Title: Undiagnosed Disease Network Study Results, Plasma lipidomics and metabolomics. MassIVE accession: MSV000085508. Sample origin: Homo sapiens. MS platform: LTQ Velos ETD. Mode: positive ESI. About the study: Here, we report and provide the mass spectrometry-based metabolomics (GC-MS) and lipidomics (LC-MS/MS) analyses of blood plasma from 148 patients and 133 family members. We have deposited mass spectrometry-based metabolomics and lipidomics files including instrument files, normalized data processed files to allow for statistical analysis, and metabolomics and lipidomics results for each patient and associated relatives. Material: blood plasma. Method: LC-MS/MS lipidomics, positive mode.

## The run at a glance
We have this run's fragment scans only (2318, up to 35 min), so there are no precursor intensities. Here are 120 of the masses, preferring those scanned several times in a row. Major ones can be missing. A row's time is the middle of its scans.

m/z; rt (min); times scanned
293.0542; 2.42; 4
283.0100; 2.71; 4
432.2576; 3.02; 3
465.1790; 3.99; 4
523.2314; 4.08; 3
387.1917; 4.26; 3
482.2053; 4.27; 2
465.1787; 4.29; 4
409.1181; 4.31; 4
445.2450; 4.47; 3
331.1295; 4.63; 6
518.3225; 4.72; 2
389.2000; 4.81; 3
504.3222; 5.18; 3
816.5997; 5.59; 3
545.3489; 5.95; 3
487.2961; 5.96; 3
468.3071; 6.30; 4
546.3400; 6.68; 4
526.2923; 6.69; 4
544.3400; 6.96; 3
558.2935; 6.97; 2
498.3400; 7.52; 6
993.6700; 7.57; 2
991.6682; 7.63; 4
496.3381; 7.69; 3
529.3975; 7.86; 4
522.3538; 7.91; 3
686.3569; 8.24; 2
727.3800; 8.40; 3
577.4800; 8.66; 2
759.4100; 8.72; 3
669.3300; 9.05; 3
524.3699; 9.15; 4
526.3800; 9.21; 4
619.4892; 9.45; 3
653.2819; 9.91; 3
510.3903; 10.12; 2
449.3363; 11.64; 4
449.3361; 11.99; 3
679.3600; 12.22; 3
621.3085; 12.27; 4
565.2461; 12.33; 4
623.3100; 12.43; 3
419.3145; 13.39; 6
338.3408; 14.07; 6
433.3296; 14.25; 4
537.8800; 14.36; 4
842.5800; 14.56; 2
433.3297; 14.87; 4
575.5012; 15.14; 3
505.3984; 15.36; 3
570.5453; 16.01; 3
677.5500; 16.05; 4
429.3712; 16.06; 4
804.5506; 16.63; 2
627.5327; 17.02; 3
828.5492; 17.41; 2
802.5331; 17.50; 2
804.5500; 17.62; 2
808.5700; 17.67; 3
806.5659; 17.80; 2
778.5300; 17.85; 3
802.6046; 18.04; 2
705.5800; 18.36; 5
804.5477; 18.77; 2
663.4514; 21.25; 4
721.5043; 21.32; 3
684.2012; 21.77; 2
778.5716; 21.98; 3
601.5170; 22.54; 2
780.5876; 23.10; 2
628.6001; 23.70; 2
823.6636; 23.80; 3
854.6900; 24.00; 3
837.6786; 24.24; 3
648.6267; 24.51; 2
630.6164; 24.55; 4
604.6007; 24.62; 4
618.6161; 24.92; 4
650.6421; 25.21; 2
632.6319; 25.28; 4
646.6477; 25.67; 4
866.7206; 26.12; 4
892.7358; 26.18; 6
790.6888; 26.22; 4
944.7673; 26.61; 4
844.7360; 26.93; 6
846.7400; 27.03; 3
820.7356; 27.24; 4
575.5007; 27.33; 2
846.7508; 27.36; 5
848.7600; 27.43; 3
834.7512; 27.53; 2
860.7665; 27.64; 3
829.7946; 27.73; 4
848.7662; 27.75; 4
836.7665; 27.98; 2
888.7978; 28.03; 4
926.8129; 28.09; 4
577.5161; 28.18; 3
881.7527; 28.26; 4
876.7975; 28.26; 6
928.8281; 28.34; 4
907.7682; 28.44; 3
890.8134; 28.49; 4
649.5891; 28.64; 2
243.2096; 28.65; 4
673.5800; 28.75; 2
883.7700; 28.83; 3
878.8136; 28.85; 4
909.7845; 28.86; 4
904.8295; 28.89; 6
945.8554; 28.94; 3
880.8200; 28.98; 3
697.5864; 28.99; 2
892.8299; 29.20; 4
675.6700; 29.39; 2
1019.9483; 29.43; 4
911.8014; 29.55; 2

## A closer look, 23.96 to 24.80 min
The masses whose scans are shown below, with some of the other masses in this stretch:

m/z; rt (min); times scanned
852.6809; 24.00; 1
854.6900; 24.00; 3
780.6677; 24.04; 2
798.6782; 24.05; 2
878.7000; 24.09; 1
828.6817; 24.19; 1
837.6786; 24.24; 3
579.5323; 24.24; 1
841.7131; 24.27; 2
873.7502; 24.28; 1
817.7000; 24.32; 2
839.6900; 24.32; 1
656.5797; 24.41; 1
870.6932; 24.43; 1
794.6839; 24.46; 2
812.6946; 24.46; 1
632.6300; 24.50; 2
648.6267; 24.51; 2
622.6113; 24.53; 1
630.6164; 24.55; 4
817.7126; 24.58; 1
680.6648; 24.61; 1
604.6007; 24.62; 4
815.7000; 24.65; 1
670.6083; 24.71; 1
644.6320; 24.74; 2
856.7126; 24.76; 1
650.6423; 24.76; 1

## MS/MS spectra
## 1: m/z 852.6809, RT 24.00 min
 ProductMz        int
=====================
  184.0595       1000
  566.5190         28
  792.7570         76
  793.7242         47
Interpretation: Best ion formula, uncertain: C50H95NO7P+. (p = 0.53).
Peak formulas, by exact mass: 184.0595 C8H10NO4+

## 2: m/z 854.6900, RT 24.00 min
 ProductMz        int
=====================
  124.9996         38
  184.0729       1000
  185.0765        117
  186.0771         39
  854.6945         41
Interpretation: Probably PC O-42:4, C50H94NO7P, as [M+H]+. What was isolated is the M+2 isotope of that ion. (p = 0.74)

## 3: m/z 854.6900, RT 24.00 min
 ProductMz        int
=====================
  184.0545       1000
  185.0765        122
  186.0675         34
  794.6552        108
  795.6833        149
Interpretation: Best ion formula, uncertain: C50H95NO7P+. What was isolated is the M+2 isotope of that ion.

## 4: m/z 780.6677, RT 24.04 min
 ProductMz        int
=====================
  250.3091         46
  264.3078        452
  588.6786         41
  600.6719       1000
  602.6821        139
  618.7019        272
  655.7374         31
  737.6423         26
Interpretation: The ion is C47H90NO7+. A better scan would help confirm this. Much of the strong signal is not assigned to this ion.

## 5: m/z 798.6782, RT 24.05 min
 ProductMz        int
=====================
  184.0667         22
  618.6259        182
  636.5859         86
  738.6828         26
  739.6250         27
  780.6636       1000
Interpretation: The ion is C47H92NO8+.

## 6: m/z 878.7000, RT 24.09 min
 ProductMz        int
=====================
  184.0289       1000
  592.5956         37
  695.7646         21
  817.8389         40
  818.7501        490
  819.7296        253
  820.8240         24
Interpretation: Best ion formula, uncertain: C52H97NO7P+. A better scan would help confirm this. (p = 0.79).
Peak formulas, by exact mass: 184.0289 C8H9O3P+•

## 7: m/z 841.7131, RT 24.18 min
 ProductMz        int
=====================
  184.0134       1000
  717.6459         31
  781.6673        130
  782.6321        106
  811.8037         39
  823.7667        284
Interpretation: Probably SM 44:2;O2, C49H97N2O6P, as [M+H]+. A better scan would help confirm this. (p = 0.76)

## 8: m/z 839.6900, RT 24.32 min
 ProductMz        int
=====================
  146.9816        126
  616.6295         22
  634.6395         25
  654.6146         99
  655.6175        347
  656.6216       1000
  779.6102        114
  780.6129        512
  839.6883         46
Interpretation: Best ion formula, uncertain: C47H97N2NaO6P+. A better scan would help confirm this. (p = 0.72).
Peak formulas, by exact mass: 839.6883 precursor; 146.9816 C2H5NaO4P+

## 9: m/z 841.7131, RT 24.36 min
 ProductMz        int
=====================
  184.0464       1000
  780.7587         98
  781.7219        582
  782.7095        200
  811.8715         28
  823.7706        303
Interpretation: Best ion formula, uncertain: C49H98N2O6P+. A better scan would help confirm this.

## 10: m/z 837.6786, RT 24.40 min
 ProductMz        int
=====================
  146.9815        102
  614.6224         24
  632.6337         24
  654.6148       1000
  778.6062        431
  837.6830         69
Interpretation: Probably SM 42:1;O2, C47H95N2O6P, as [M+Na]+. (p = 0.83).
Peak formulas, by exact mass: 837.6830 precursor; 778.6062 C44H86NNaO6P+; 146.9815 C2H5NaO4P+

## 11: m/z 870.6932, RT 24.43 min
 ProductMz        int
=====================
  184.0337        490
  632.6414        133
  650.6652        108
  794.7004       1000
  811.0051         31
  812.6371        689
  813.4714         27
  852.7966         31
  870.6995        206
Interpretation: Best ion formula, uncertain: C50H97NO8P+. A better scan would help confirm this.

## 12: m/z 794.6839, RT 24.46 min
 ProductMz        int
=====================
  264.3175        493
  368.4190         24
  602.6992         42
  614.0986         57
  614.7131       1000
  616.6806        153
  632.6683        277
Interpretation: The ion is C48H92NO7+. A better scan would help confirm this. Much of the strong signal is not assigned to this ion.

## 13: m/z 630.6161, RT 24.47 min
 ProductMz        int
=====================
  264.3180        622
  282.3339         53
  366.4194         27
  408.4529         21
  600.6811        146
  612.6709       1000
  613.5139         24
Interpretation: Best ion formula, uncertain: C42H80NO2+. A better scan would help confirm this. Much of the strong signal is not assigned to this ion.

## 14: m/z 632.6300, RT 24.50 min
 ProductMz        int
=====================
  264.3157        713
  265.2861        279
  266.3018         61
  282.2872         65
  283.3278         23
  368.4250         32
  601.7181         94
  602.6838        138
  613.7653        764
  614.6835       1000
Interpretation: The ion is C42H82NO2+. A better scan would help confirm this. Much of the strong signal is not assigned to this ion.

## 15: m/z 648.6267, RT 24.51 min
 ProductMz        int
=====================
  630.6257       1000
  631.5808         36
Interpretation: The ion is C42H82NO3+.

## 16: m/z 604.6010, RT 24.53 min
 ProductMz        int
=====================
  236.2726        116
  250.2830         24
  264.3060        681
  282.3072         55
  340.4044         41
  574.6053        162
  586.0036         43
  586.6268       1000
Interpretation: Best ion formula, uncertain: C40H78NO2+. A better scan would help confirm this. Much of the strong signal is not assigned to this ion.

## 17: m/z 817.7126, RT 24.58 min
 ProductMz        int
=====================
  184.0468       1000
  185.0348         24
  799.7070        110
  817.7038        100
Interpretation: The ion is C47H98N2O6P+. A better scan would help confirm this.

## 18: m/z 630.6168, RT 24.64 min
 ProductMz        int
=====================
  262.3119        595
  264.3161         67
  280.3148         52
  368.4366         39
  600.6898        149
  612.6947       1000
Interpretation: The ion is C42H80NO2+. A better scan would help confirm this. Much of the strong signal is not assigned to this ion.

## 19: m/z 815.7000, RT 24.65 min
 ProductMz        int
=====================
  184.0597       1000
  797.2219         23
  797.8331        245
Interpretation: Best ion formula, uncertain: C47H96N2O6P+. A better scan would help confirm this.

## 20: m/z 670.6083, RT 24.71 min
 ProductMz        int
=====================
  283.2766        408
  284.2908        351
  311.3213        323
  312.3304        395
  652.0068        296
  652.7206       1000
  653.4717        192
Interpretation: The ion is C42H81NNaO3+. This ion alone may not settle the call.

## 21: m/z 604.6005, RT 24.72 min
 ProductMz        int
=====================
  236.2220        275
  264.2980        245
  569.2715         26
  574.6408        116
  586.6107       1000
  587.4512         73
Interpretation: The ion is C40H78NO2+. A better scan would help confirm this. Much of the strong signal is not assigned to this ion.

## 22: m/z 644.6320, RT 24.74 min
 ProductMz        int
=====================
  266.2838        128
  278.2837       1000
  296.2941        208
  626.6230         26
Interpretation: The ion is C43H82NO2+. (p = 1.00). Likely class: Sphingolipids.
Peak formulas, by exact mass: 296.2941 C19H38NO+; 278.2837 C19H36N+; 266.2838 C18H36N+

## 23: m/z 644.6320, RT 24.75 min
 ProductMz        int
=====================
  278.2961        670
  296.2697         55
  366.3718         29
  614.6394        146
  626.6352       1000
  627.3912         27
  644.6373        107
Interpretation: The ion is C43H82NO2+. A better scan would help confirm this. Much of the strong signal is not assigned to this ion.

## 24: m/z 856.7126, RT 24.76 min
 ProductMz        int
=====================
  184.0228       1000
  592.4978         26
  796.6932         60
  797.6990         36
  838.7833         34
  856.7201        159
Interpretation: The ion is C50H99NO7P+. A better scan would help confirm this.

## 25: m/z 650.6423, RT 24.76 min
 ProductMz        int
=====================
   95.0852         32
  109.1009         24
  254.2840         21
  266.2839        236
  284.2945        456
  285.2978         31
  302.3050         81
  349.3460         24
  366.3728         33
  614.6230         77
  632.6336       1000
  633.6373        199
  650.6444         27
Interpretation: Tentatively the lipid Cer 42:1;O2 (C42H83NO3, [M+H]+). (p = 0.67).
Peak formulas, by exact mass: 650.6444 precursor; 632.6336 C42H82NO2+; 614.6230 C42H80NO+; 302.3050 C18H40NO2+; 284.2945 C18H38NO+; 266.2839 C18H36N+

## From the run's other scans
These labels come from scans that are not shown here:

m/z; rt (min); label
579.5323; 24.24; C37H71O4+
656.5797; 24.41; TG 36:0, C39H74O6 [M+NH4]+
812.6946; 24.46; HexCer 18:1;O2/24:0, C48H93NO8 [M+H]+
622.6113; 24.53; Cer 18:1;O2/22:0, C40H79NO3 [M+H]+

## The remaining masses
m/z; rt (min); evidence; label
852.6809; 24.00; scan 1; tentatively C50H95NO7P+
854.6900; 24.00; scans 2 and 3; perhaps an isotope peak of C50H95NO7P+
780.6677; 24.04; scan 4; probably C47H90NO7+ (the spectrum may be mixed)
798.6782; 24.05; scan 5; probably C47H92NO8+
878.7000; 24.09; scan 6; tentatively C52H97NO7P+
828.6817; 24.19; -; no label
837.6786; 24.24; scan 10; likely SM 42:1;O2, C47H95N2O6P [M+Na]+
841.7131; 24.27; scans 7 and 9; likely SM 44:2;O2, C49H97N2O6P [M+H]+
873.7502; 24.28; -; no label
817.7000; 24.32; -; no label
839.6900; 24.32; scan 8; tentatively C47H97N2NaO6P+
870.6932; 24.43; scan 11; tentatively C50H97NO8P+
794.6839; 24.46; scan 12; probably C48H92NO7+ (the spectrum may be mixed)
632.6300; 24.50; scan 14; probably C42H82NO2+ (the spectrum may be mixed)
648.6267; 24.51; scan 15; probably C42H82NO3+
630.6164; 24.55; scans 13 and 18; tentatively C42H80NO2+ (the spectrum may be mixed)
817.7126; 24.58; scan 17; probably C47H98N2O6P+
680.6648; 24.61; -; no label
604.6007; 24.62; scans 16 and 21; tentatively C40H78NO2+ (the spectrum may be mixed)
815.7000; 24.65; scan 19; tentatively C47H96N2O6P+
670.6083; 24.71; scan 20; probably C42H81NNaO3+
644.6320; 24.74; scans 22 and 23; C43H82NO2+
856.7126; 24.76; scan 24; probably C50H99NO7P+
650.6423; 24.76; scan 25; tentatively Cer 42:1;O2, C42H83NO3 [M+H]+